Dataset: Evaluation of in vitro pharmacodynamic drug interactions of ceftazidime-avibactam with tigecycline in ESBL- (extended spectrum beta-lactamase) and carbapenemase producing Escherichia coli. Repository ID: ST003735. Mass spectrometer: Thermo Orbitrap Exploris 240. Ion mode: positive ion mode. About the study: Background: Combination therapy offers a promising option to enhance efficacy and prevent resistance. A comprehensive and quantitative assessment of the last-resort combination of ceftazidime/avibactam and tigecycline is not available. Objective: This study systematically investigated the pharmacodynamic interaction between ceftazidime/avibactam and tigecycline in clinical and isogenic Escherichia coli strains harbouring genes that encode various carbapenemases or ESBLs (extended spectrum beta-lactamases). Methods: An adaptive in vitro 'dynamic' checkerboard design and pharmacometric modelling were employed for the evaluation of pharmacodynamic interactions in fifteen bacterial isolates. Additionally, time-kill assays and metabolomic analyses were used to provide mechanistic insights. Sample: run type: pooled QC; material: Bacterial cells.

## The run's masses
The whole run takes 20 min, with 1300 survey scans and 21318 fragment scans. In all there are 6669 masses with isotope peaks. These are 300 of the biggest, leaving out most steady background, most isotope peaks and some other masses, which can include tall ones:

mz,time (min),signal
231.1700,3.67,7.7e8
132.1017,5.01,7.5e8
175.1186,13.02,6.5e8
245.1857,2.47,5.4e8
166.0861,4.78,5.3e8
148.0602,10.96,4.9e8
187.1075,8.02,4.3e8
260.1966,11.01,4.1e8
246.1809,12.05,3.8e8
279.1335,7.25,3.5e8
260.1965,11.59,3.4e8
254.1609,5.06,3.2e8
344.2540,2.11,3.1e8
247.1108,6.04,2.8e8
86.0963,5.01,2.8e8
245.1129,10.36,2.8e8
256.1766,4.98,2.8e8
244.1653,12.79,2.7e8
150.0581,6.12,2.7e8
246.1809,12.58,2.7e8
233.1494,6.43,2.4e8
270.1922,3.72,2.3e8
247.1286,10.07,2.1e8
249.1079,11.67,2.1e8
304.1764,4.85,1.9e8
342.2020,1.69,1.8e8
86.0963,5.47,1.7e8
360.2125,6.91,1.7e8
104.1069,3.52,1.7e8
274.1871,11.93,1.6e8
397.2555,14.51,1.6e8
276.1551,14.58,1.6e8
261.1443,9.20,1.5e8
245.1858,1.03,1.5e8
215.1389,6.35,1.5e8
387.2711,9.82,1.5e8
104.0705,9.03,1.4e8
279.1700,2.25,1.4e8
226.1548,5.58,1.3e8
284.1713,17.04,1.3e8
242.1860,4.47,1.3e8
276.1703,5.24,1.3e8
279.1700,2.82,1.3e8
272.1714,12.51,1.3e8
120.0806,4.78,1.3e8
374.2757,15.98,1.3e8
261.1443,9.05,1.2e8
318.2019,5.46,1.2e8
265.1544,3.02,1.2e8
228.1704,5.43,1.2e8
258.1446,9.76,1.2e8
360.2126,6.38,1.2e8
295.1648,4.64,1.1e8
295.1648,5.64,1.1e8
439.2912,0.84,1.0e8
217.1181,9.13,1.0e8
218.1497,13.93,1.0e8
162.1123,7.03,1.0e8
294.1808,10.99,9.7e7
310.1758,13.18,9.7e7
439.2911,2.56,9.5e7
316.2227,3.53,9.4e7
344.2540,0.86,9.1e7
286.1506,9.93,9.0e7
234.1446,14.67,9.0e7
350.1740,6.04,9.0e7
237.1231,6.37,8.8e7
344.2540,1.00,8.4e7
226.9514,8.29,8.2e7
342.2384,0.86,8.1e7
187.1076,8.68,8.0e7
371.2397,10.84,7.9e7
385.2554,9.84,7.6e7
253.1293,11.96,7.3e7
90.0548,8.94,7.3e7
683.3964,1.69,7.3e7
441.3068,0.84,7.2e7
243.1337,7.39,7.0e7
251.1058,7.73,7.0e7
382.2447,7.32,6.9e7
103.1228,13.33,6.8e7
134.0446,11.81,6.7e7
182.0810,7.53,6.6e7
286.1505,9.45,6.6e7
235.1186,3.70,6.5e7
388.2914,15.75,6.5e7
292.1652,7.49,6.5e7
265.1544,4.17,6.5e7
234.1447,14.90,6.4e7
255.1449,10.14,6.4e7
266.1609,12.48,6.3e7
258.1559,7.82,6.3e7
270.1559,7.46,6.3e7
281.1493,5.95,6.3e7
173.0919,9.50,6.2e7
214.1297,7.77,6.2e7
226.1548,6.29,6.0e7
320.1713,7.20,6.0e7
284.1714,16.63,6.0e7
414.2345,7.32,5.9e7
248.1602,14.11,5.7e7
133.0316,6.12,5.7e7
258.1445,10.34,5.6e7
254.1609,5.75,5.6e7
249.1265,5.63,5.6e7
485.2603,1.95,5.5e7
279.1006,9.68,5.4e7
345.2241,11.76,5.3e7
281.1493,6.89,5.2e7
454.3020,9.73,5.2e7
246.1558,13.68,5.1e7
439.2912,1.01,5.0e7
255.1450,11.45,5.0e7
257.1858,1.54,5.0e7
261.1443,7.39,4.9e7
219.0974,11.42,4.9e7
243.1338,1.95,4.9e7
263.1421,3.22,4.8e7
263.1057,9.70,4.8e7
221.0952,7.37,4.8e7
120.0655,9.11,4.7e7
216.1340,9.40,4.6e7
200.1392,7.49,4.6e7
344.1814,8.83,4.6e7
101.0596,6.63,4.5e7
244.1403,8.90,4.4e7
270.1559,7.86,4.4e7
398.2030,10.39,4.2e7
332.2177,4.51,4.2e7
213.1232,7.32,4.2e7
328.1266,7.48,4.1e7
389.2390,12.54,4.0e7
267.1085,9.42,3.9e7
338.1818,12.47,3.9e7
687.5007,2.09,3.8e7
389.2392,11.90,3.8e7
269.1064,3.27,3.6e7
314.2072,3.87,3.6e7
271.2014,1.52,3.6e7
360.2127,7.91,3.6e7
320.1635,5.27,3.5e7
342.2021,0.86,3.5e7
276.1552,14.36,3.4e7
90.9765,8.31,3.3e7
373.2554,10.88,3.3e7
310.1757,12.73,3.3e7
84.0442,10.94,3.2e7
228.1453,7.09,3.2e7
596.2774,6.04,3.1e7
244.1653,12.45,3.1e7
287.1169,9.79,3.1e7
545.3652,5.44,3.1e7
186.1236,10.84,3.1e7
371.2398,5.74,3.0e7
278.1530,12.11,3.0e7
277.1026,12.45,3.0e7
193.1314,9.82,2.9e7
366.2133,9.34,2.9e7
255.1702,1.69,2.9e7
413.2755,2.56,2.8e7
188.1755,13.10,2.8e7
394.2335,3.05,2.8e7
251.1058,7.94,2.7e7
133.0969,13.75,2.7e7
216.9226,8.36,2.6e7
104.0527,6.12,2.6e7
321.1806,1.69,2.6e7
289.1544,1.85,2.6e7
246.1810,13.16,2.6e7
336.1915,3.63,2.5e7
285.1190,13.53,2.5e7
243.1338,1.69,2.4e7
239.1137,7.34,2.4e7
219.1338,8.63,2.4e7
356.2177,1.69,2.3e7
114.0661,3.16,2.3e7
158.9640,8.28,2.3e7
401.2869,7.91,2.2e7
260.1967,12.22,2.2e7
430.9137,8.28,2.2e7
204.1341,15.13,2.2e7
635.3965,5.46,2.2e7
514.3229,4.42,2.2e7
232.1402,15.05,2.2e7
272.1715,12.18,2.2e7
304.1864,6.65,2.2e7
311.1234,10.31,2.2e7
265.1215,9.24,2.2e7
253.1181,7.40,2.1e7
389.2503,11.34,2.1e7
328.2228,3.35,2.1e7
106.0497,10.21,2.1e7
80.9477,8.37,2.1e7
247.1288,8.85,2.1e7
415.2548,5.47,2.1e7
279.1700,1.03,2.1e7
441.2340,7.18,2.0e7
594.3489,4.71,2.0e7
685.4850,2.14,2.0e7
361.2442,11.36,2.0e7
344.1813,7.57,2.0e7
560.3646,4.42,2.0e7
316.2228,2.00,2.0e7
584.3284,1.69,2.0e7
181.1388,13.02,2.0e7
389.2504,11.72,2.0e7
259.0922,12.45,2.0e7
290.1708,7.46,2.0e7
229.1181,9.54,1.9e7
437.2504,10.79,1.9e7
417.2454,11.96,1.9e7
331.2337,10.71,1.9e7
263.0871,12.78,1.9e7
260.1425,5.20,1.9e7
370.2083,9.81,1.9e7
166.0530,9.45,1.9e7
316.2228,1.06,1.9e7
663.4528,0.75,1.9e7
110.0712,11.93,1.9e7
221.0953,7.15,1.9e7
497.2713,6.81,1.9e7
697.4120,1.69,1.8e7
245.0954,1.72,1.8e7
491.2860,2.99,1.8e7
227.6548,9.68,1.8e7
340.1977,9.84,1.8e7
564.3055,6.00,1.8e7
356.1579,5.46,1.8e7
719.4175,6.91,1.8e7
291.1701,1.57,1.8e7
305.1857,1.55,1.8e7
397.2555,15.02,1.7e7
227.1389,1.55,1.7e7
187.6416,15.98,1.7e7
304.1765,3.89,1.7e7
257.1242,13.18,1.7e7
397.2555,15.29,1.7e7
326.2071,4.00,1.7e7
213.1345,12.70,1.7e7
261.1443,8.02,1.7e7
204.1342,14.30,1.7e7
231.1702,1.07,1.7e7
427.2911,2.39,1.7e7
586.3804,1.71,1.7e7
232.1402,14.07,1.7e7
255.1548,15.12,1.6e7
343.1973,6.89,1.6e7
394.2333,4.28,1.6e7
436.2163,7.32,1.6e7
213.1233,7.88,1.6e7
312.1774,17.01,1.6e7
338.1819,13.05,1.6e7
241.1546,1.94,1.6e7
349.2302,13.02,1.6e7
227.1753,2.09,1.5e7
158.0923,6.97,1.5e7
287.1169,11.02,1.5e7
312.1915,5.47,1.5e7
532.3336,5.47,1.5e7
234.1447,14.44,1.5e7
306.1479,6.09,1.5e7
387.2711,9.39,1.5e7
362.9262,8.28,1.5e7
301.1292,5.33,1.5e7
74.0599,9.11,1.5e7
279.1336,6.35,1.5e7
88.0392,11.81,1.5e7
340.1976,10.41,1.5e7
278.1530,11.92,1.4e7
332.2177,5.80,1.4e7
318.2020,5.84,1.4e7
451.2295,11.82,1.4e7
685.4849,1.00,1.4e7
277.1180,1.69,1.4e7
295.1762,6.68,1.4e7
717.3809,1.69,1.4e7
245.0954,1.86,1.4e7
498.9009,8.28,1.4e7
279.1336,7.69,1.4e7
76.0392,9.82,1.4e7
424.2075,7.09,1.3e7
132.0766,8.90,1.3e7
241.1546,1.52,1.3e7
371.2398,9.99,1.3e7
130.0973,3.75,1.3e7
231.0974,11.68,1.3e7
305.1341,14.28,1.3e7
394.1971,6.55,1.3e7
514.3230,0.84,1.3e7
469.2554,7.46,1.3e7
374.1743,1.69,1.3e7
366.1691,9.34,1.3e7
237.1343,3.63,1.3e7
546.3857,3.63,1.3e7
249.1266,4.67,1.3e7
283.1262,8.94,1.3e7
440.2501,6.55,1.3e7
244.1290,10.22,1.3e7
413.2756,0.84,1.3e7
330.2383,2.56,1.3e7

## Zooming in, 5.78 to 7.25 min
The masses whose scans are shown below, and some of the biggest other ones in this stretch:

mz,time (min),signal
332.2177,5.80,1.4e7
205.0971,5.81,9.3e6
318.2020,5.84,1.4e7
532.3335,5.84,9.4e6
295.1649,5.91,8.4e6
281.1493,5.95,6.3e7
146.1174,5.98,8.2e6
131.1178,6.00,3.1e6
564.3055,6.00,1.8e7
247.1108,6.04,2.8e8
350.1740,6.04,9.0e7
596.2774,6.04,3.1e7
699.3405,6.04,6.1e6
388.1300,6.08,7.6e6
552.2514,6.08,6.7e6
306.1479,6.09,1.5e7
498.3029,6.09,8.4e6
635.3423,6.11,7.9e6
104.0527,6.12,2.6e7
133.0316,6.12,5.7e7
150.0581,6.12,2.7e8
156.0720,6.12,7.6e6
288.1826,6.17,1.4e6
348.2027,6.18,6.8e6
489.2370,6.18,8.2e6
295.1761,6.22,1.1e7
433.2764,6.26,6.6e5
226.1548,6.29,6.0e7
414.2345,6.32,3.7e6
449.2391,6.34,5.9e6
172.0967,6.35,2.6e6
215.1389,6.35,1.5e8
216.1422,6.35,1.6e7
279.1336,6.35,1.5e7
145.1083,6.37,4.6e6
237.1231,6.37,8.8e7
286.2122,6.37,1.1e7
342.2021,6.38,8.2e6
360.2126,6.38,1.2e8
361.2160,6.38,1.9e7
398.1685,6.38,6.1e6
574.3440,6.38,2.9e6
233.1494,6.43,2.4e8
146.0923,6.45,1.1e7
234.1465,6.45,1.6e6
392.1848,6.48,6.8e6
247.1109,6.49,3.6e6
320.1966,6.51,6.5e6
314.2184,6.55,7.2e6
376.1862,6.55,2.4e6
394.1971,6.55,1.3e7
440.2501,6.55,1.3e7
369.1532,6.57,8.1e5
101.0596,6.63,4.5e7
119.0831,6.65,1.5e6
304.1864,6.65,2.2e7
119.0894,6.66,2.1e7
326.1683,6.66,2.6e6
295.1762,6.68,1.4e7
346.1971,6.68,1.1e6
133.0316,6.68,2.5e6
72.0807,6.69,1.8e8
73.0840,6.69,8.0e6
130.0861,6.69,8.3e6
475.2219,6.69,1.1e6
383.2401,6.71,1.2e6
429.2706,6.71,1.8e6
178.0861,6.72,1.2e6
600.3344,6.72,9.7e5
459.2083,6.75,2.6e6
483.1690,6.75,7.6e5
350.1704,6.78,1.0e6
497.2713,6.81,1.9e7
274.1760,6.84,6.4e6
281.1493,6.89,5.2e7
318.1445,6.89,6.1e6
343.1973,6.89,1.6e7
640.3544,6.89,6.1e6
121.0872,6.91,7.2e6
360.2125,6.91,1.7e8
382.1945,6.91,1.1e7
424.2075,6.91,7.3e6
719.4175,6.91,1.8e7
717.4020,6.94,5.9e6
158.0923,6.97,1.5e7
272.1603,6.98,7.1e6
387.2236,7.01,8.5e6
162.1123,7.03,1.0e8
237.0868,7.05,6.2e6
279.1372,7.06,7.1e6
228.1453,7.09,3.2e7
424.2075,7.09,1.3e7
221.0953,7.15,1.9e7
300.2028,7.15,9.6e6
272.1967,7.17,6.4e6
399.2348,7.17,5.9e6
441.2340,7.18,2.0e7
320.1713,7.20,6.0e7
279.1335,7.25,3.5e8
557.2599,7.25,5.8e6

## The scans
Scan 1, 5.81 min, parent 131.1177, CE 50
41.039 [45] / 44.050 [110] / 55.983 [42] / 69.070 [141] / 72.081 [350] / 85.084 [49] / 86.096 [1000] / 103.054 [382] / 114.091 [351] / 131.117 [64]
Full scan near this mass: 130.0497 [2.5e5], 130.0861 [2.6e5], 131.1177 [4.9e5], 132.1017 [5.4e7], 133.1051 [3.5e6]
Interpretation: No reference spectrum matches. No confident formula. Neutral losses: NH3 to 114.091, CH3NO to 86.096. Low-mass fragments fit 114.091 C6H12NO+, 86.096 C5H12N+, 72.081 C4H10N+, 69.070 C5H9+, 44.050 C2H6N+. Commonly read as 86.096 (leucine or isoleucine immonium), though other structures fit.

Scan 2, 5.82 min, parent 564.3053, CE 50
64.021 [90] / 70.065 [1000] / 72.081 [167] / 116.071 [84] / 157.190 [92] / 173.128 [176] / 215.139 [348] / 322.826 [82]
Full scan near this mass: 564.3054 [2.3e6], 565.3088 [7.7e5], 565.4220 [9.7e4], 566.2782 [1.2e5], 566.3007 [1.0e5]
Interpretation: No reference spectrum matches. No confident formula. Low-mass fragments fit 72.081 C4H10N+, 70.065 C4H8N+. Commonly read as 70.065 (proline immonium), though other structures fit.

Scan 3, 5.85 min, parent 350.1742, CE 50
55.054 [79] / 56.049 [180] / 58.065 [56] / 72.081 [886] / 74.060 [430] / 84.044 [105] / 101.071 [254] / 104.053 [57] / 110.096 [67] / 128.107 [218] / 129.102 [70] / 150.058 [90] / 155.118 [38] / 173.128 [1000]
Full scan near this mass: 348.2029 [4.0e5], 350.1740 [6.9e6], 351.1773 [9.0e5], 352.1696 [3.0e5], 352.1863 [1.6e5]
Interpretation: Fragments: 173.128 C8H17N2O2+, 101.071 C4H9N2O+, 74.060 C3H8NO+, 72.081 C4H10N+. [M+H]+ of C14H27N3O5S; a weak lead is Thr-Val-Met, CSCCC(NC(=O)C(NC(=O)C(N)C(C)O)C(C)C)C(=O)O or something close to it. Confidence 0.68. Likely class: Carboxylic acids and derivatives.

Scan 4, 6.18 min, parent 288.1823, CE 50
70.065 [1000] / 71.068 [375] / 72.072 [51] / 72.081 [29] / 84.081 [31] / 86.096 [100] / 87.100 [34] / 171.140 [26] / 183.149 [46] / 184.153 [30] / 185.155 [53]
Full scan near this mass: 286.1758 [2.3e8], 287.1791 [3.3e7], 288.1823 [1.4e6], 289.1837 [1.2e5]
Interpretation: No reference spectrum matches. No confident formula. Low-mass fragments fit 86.096 C5H12N+, 70.065 C4H8N+. Commonly read as 70.065 (proline immonium), though other structures fit.

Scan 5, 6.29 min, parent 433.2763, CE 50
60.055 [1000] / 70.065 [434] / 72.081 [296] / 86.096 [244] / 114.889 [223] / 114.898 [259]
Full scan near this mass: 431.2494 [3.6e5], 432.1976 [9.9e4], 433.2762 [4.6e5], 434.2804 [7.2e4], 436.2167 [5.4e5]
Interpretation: C18H37N6O6+ fits the precursor's mass; [M+H]+ of C18H36N6O6. Structure not assigned.

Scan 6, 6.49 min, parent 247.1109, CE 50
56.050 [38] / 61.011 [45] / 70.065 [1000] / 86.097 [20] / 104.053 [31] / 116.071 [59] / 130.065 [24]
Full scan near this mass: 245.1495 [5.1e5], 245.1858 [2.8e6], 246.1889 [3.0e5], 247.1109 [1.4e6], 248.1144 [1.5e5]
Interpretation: Assigned product ions: 116.071 C5H10NO2+, 70.065 C4H8N+, 61.011 C2H5S+. [M+H]+ of C10H18N2O3S; probably Methionylproline, CSCCC(N)C(=O)N1CCCC1C(=O)O or a near isomer. Confidence 0.73.

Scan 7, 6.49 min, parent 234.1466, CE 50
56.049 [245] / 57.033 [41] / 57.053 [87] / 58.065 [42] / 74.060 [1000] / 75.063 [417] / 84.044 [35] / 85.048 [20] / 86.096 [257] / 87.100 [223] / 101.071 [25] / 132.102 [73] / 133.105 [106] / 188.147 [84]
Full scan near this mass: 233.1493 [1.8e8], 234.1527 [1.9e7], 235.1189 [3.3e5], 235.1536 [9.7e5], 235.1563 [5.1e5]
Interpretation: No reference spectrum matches. No confident formula. Low-mass fragments fit 132.102 C6H14NO2+, 86.096 C5H12N+, 74.060 C3H8NO+, 56.049 C3H6N+. Commonly read as 86.096 (leucine or isoleucine immonium), though other structures fit. The spectrum may be mixed.

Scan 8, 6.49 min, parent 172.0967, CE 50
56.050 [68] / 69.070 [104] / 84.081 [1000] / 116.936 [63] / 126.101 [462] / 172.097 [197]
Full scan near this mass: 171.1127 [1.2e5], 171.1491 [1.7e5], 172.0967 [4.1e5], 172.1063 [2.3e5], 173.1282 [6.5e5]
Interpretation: Likely formula C8H13NO3 ([M+H]+, ion C8H14NO3+). This scan alone may not settle the call. Confidence 0.91.

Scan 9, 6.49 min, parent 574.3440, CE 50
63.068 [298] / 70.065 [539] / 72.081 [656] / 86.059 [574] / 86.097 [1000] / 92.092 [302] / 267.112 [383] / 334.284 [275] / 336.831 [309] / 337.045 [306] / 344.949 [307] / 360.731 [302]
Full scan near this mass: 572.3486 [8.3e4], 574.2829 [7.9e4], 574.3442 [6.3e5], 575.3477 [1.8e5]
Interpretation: Ion formula probably C26H48N5O9+. The call may need more than this one scan. Confidence 0.69.

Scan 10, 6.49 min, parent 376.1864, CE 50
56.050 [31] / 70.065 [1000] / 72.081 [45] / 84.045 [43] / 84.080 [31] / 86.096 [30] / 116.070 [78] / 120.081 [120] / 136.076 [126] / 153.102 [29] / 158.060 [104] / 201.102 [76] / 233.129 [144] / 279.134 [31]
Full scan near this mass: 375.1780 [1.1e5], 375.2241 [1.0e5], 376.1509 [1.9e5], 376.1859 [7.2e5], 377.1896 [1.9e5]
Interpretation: Fragments: 233.129 C13H17N2O2+, 136.076 C8H10NO+, 70.065 C4H8N+. [M+H]+ of C19H25N3O5; a weak lead is Pro-Tyr-Pro, O=C(NC(Cc1ccc(O)cc1)C(=O)N1CCCC1C(=O)O)C1CCCN1 or something close to it. Confidence 0.51.
Structure candidates for C19H25N3O5 [M+H]+, most likely first:
Pro-Tyr-Pro, O=C(NC(Cc1ccc(O)cc1)C(=O)N1CCCC1C(=O)O)C1CCCN1, p=24%
something else, p=76%

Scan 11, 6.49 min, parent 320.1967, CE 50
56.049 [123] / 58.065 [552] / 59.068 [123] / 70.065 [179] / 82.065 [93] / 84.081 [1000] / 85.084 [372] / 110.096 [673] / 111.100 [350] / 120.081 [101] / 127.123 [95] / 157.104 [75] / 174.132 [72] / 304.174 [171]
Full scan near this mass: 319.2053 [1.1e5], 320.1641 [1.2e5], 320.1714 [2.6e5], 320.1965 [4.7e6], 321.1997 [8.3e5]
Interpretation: Assigned product ions: 110.096 C7H12N+, 84.081 C5H10N+, 58.065 C3H8N+. Likely formula C17H25N3O3 ([M+H]+, ion C17H26N3O3+). Confidence 0.87.
Structure candidates for C17H25N3O3 [M+H]+, most likely first:
NCCCN1CCCC1C(=O)NC(Cc1ccccc1)C(=O)O (in silico), p=10%
something else, p=90%

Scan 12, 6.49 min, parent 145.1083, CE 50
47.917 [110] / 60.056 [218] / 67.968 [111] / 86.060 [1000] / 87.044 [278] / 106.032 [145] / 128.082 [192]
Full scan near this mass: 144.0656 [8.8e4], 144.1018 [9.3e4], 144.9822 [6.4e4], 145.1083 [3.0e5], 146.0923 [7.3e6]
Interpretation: Fragment formulas: 128.082 C5H10N3O+, 86.060 C4H8NO+. [M+H]+ of C5H12N4O, probably 4-guanidinobutanamide, NC(=O)CCCN=C(N)N. Confidence 0.79.
Structure candidates for C5H12N4O [M+H]+, most likely first:
4-guanidinobutanamide, NC(=O)CCCN=C(N)N, p=79%
something else, p=21%

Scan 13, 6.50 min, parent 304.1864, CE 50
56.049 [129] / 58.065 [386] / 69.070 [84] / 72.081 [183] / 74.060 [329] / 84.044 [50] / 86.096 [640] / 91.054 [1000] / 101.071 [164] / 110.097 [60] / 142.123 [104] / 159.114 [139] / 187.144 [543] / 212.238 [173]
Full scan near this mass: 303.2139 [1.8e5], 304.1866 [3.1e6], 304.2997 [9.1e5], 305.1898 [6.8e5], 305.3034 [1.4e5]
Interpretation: Fragment formulas: 187.144 C9H19N2O2+, 91.054 C7H7+, 86.096 C5H12N+, 58.065 C3H8N+. [M+H]+ of C13H25N3O5; a weak lead is Thr-Ile-Ala, CCC(C)C(NC(=O)C(N)C(C)O)C(=O)NC(C)C(=O)O or something close to it. Confidence 0.61.

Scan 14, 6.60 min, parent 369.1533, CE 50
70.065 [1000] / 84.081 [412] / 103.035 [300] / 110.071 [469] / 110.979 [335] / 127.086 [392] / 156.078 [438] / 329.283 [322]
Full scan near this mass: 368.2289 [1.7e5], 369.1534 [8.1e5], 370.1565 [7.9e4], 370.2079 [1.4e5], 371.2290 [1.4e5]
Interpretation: Likely formula C14H26N4O5 ([M+K]+, ion C14H26KN4O5+). This ion alone may not settle the call. Confidence 0.93.

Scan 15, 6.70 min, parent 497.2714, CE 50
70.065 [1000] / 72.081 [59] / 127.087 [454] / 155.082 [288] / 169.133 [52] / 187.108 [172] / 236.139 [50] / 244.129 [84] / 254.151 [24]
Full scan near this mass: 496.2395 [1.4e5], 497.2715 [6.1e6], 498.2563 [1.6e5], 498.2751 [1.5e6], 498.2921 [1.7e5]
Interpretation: Fragments: 155.082 C7H11N2O2+, 127.087 C6H11N2O+, 70.065 C4H8N+. [M+H]+ of C22H36N6O7; a weak lead is CC(NC(=O)C1CCCN1C(=O)CNC(=O)C(NC(=O)C1CCCN1C(=O)CN)C(C)C)C(=O)O or something close to it. Confidence 0.55.

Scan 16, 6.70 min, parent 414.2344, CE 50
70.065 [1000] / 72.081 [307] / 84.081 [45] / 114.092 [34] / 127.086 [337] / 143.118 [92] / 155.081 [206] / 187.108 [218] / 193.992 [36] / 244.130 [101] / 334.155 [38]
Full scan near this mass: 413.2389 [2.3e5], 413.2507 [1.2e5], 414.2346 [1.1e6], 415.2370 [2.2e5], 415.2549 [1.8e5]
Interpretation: Assigned product ions: 127.086 C6H11N2O+, 72.081 C4H10N+, 70.065 C4H8N+. [M+H]+ of C18H31N5O6; a weak lead is CC(N)C(=O)NC(C(=O)NCC(=O)N1CCCC1C(=O)NC(C)C(=O)O)C(C)C or something close to it. Confidence 0.51.
Structure candidates for C18H31N5O6 [M+H]+, most likely first:
CC(N)C(=O)NC(C(=O)NCC(=O)N1CCCC1C(=O)NC(C)C(=O)O)C(C)C, p=39%
CC(NC(=O)C1CCCN1C(=O)CNC(=O)C(C)NC(=O)C(N)C(C)C)C(=O)O (in silico), p=3%
something else, p=58%

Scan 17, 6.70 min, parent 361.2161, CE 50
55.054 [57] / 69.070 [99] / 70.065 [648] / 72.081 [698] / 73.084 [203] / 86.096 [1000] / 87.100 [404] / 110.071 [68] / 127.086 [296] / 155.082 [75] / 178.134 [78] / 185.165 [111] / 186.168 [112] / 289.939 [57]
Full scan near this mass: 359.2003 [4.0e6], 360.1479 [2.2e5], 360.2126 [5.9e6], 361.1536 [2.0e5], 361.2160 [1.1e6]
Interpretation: Likely formula C16H29N3O6 ([M+H]+, ion C16H30N3O6+). The selected precursor is its M+1 isotope peak. Confidence 0.92.

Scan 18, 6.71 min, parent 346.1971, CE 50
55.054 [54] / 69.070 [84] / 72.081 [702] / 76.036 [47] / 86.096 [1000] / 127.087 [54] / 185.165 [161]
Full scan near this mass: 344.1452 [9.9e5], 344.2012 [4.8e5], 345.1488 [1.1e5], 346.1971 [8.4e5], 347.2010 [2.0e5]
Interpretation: Fragment formulas: 185.165 C10H21N2O+, 86.096 C5H12N+, 72.081 C4H10N+, 69.070 C5H9+. [M+H]+ of C15H27N3O6; a weak lead is Leu-Asp-Val, CC(C)CC(N)C(=O)NC(CC(=O)O)C(=O)NC(C(=O)O)C(C)C or something close to it. Confidence 0.51.

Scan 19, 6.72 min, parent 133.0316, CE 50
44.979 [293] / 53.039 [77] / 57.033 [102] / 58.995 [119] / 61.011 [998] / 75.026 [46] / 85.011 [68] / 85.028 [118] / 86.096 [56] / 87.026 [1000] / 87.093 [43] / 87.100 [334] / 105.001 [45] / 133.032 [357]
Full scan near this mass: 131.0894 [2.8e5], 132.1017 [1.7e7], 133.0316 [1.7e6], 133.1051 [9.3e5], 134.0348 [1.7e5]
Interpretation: Fragments: 87.026 C4H7S+, 85.028 C4H5O2+, 61.011 C2H5S+, 58.995 C2H3S+, 57.033 C3H5O+, 44.979 CHS+. Likely formula C5H8O2S ([M+H]+, ion C5H9O2S+). Confidence 0.73.
Structure candidates for C5H8O2S [M+H]+, most likely first:
3-methylsulfanyloxolan-2-one, CSC1CCOC1=O, p=19%
something else, p=81%

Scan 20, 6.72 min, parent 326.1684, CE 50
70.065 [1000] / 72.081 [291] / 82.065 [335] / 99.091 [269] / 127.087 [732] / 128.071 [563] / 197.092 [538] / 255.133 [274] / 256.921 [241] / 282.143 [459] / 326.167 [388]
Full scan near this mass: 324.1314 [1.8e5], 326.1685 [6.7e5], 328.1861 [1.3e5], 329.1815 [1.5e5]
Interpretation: This mass peaks at the same time as that of scan 13, and together they fit one molecule, C13H25N3O5, as [M+H]+ there and [M+Na]+ here. That would make the ion C13H25N3NaO5+.

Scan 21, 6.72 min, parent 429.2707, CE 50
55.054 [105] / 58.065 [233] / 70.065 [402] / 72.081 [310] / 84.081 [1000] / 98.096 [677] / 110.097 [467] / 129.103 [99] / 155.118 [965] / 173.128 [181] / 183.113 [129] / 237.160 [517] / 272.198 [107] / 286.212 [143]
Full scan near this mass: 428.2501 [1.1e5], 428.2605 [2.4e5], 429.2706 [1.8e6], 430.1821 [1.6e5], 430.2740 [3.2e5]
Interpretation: [2M+H]+ of C10H18N2O3; a weak lead is H-Pro-Val-OH, CC(C)C(NC(=O)C1CCCN1)C(=O)O or something close to it. This ion alone may not settle the call. Confidence 0.62.

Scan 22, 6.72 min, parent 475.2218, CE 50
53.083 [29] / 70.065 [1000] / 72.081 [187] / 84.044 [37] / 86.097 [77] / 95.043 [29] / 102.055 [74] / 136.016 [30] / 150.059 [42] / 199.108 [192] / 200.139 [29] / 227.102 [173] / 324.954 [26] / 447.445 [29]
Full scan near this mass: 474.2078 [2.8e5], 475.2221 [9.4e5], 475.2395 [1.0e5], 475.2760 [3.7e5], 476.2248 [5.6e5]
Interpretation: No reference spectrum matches. Ranked ion formulas (unconfirmed): C28H31N2O5+, score 0.48. Low-mass fragments fit 102.055 C4H8NO2+, 86.097 C5H12N+, 72.081 C4H10N+, 70.065 C4H8N+. Commonly read as 70.065 (proline immonium), though other structures fit.

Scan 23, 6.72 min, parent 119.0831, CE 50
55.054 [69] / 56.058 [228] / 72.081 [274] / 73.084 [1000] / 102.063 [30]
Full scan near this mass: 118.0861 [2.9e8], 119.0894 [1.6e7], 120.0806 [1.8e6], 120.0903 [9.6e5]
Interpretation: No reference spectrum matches. No confident formula. Low-mass fragments fit 72.081 C4H10N+, 55.054 C4H7+. The spectrum may be mixed.

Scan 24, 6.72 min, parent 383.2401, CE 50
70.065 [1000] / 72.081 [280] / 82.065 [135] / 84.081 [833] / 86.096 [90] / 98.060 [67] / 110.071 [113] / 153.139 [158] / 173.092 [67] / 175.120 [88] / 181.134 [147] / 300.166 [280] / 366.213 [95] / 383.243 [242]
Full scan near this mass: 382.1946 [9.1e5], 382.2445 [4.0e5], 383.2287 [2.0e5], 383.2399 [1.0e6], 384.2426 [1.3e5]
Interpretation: Likely formula C17H30N6O4 ([M+H]+, ion C17H31N6O4+). Confidence 0.84.

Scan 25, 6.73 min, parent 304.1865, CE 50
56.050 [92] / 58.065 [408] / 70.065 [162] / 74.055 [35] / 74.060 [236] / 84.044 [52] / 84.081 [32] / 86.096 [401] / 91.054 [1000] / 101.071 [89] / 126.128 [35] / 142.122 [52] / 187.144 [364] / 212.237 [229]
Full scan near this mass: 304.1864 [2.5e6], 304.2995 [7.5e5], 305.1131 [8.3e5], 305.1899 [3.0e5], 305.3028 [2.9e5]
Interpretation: Assigned product ions: 187.144 C9H19N2O2+, 91.054 C7H7+, 86.096 C5H12N+, 74.060 C3H8NO+, 70.065 C4H8N+, 58.065 C3H8N+. [M+H]+ of C13H25N3O5; a weak lead is Thr-Ile-Ala, CCC(C)C(NC(=O)C(N)C(C)O)C(=O)NC(C)C(=O)O or something close to it. Confidence 0.60.

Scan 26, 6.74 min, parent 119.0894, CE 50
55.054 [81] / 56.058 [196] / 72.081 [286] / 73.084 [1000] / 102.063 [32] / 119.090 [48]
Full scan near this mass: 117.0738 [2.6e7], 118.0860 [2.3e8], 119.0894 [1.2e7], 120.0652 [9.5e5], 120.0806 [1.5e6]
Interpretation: Ion formula probably C5H12NO2+. The selected precursor is its M+1 isotope peak.

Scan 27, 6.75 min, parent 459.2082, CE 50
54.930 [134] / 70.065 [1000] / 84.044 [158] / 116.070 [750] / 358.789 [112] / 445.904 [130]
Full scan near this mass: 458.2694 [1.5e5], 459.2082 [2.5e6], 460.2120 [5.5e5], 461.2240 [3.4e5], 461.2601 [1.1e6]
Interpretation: Peaks explained: 116.070 C5H10NO2+, 84.044 C4H6NO+, 70.065 C4H8N+. Ion formula probably C19H31N4O9+. Confidence 0.68.

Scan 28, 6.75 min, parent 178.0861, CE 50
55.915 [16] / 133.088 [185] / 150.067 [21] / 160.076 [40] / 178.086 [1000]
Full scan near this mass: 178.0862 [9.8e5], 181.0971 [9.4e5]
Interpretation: Likely formula C10H11NO2 ([M+H]+, ion C10H12NO2+). Confidence 0.89.
Structure candidates for C10H11NO2 [M+H]+, most likely first:
2-(5-cyclopropyl-3-pyridinyl)acetic acid, O=C(O)Cc1cncc(C2CC2)c1, p=11%
something else, p=89%

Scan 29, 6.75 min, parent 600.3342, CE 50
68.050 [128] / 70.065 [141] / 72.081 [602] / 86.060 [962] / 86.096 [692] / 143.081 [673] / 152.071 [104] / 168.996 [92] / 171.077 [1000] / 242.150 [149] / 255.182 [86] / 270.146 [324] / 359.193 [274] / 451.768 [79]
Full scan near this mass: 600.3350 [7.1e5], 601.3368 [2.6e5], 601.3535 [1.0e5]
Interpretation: Assigned ions: 171.077 C7H11N2O3+, 143.081 C6H11N2O2+, 86.096 C5H12N+, 86.060 C4H8NO+. Likely formula C26H45N7O9 ([M+H]+, ion C26H46N7O9+). Confidence 0.90.

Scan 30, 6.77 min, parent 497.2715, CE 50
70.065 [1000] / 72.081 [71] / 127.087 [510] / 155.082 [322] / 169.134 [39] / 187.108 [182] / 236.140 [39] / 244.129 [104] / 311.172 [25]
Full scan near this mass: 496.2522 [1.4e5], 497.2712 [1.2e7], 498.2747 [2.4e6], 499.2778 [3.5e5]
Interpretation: Fragments: 187.108 C8H15N2O3+, 155.082 C7H11N2O2+, 127.087 C6H11N2O+, 70.065 C4H8N+. [M+H]+ of C22H36N6O7; a weak lead is CC(NC(=O)C1CCCN1C(=O)CNC(=O)C(NC(=O)C1CCCN1C(=O)CN)C(C)C)C(=O)O or something close to it. Confidence 0.55.

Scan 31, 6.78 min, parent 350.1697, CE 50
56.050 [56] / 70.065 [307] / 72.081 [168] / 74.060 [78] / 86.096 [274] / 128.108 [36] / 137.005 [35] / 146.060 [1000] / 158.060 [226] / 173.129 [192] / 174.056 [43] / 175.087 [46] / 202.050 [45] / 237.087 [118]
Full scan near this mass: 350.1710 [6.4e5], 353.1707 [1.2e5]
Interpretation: Fragments: 146.060 C9H8NO+, 70.065 C4H8N+. Ion formula probably C17H24N3O5+. Confidence 0.53.

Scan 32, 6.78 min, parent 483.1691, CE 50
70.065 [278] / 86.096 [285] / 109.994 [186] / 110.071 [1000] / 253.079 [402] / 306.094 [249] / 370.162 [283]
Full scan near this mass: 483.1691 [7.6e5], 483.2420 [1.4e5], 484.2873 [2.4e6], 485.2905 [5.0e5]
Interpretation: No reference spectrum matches. No confident formula. Low-mass fragments fit 110.071 C5H8N3+, 86.096 C5H12N+, 70.065 C4H8N+. Commonly read as 110.071 (histidine immonium), 86.096 (leucine or isoleucine immonium), 70.065 (proline immonium), though other structures fit.

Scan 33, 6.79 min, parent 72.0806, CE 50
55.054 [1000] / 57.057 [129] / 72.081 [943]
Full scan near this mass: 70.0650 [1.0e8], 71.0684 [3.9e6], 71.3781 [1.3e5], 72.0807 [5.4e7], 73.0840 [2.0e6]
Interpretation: Ion formula C4H10N+; adduct and structure open. Confidence 1.00.

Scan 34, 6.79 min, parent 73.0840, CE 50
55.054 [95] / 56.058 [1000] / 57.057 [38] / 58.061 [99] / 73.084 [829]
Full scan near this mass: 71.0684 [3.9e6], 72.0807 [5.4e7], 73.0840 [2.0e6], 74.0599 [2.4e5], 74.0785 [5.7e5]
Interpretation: Ion formula C4H10N+; adduct and structure open. The selected precursor is its M+1 isotope peak.

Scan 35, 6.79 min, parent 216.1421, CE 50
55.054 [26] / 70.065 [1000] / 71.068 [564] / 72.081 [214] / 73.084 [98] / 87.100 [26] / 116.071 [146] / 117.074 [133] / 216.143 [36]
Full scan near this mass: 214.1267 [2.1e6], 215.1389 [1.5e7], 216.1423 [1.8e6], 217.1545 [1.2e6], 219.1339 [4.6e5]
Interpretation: Likely formula C10H18N2O3 ([M+H]+, ion C10H19N2O3+). The selected precursor is its M+1 isotope peak. Confidence 0.93.

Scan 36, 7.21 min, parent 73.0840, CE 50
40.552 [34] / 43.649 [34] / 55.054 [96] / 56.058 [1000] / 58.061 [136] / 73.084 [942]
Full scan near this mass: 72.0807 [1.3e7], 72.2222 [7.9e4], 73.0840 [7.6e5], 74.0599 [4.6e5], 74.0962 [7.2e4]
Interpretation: Ion formula C4H10N+; adduct and structure open. The selected precursor is its M+1 isotope peak.

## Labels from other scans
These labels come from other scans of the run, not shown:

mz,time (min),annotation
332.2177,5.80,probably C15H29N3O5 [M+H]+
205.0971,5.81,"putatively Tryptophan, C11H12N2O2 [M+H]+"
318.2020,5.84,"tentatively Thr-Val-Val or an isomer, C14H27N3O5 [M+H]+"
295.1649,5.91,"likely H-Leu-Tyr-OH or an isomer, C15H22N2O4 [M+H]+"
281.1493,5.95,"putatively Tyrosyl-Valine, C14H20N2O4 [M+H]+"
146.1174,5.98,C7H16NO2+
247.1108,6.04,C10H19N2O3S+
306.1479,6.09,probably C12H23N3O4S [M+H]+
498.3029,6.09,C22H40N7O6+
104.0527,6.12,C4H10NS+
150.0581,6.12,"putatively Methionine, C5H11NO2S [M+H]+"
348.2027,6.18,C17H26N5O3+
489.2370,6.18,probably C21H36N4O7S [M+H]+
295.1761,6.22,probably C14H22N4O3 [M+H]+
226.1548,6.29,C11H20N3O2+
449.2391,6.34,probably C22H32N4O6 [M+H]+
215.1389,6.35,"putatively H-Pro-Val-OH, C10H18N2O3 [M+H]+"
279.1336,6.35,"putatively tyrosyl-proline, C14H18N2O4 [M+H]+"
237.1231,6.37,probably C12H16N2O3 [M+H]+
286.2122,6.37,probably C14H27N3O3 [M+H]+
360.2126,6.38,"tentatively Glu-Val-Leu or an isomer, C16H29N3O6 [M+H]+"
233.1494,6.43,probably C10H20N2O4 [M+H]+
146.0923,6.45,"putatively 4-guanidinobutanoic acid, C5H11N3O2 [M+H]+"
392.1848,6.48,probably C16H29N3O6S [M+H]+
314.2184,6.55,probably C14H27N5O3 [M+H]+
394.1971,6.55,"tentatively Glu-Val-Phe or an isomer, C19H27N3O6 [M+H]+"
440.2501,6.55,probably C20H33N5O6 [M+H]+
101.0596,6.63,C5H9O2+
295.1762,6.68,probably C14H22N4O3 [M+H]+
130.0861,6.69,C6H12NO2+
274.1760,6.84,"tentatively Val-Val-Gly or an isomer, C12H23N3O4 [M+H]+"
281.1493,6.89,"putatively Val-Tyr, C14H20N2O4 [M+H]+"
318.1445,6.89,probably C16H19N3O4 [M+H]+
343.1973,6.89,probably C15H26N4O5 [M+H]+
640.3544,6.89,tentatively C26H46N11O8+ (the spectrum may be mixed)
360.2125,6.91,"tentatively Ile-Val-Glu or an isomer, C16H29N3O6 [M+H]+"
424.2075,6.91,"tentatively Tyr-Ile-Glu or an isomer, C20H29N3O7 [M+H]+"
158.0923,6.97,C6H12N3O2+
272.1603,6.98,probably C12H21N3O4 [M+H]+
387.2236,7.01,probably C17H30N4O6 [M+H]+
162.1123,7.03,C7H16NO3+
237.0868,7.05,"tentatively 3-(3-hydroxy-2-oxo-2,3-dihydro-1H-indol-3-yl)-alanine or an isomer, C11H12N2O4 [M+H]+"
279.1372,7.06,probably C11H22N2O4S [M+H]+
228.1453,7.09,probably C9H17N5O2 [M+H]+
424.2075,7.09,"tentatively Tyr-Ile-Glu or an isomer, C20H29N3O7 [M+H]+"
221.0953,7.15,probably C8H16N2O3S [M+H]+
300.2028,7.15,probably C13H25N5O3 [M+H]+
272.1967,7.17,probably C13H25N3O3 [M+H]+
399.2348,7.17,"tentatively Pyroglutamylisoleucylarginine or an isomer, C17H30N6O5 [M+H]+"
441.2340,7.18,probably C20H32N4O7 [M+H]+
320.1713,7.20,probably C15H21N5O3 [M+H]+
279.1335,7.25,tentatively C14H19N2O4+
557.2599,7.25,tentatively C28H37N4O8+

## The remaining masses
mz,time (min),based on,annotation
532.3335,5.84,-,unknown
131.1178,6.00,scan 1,unknown
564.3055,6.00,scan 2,unknown
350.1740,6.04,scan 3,"tentatively Thr-Val-Met or an isomer, C14H27N3O5S [M+H]+"
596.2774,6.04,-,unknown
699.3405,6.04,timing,probably [2M+H]+ of the molecule that gives 350.1740 (tentatively Thr-Val-Met or an isomer)
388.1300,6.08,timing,probably [M+K]+ of the molecule that gives 350.1740 (tentatively Thr-Val-Met or an isomer)
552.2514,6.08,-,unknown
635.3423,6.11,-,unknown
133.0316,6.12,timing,probably [M+H-NH3]+ of the molecule that gives 150.0581 (putatively Methionine)
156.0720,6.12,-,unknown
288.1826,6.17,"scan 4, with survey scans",probably an isotope peak of 286.1758
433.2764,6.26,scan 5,probably C18H36N6O6 [M+H]+
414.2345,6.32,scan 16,"tentatively CC(N)C(=O)NC(C(=O)NCC(=O)N1CCCC1C(=O)NC(C)C(=O)O)C(C)C or an isomer, C18H31N5O6 [M+H]+"
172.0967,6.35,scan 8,probably C8H13NO3 [M+H]+
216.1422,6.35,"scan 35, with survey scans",probably an isotope peak of 215.1389
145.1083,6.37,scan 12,"likely 4-guanidinobutanamide, C5H12N4O [M+H]+"
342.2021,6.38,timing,probably [M+H-H2O]+ of the molecule that gives 360.2126 (tentatively Glu-Val-Leu or an isomer)
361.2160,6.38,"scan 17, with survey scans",probably an isotope peak of 360.2126
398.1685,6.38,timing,probably [M+K]+ of the molecule that gives 360.2126 (tentatively Glu-Val-Leu or an isomer)
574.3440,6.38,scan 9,tentatively C26H48N5O9+
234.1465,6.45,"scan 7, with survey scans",probably an isotope peak of 233.1494
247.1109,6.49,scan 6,"likely Methionylproline or an isomer, C10H18N2O3S [M+H]+"
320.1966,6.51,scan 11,probably C17H25N3O3 [M+H]+
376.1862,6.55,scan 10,"tentatively Pro-Tyr-Pro or an isomer, C19H25N3O5 [M+H]+"
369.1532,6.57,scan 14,probably C14H26N4O5 [M+K]+
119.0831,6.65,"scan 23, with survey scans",probably an isotope peak of 118.0861
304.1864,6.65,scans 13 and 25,"tentatively Thr-Ile-Ala or an isomer, C13H25N3O5 [M+H]+"
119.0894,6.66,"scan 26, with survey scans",probably an isotope peak of 118.0861
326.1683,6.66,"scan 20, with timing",probably [M+Na]+ of the molecule that gives 304.1864 (tentatively Thr-Ile-Ala or an isomer)
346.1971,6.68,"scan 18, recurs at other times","tentatively Leu-Asp-Val or an isomer, C15H27N3O6 [M+H]+ (perhaps background, or a peak's tail)"
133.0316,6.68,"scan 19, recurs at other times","probably C5H8O2S [M+H]+ (perhaps background, or a peak's tail)"
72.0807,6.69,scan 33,C4H10N+
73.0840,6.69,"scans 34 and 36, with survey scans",probably an isotope peak of 72.0807
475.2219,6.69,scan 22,unknown
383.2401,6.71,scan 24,probably C17H30N6O4 [M+H]+
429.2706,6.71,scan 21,"tentatively H-Pro-Val-OH or an isomer, C10H18N2O3 [2M+H]+"
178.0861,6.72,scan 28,probably C10H11NO2 [M+H]+
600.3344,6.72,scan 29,probably C26H45N7O9 [M+H]+
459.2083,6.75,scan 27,tentatively C19H31N4O9+
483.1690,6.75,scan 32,unknown
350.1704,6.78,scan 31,tentatively C17H24N3O5+
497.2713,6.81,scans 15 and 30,"tentatively CC(NC(=O)C1CCCN1C(=O)CNC(=O)C(NC(=O)C1CCCN1C(=O)CN)C(C)C)C(=O)O or an isomer, C22H36N6O7 [M+H]+"
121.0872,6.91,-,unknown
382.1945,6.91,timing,probably [M+Na]+ of the molecule that gives 360.2125 (tentatively Ile-Val-Glu or an isomer)
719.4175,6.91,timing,probably [2M+H]+ of the molecule that gives 360.2125 (tentatively Ile-Val-Glu or an isomer)
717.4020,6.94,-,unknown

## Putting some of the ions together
- At 6.04 min, 3 masses probably come from one molecule, tentatively Thr-Val-Met or an isomer (C14H27N3O5S): 350.1740 [M+H]+, 388.1300 [M+K]+ and 699.3405 [2M+H]+.
- At 6.12 min, 2 masses probably come from one molecule, putatively Methionine (C5H11NO2S): 150.0581 [M+H]+ and 133.0316 [M+H-NH3]+.
- At 6.38 min, 3 masses probably come from one molecule, tentatively Glu-Val-Leu or an isomer (C16H29N3O6): 360.2126 [M+H]+, 398.1685 [M+K]+ and 342.2021 [M+H-H2O]+.
- At 6.65 min, 2 masses probably come from one molecule, tentatively Thr-Ile-Ala or an isomer (C13H25N3O5): 304.1864 [M+H]+ and 326.1683 [M+Na]+.
- At 6.91 min, 3 masses probably come from one molecule, tentatively Ile-Val-Glu or an isomer (C16H29N3O6): 360.2125 [M+H]+, 382.1945 [M+Na]+ and 719.4175 [2M+H]+.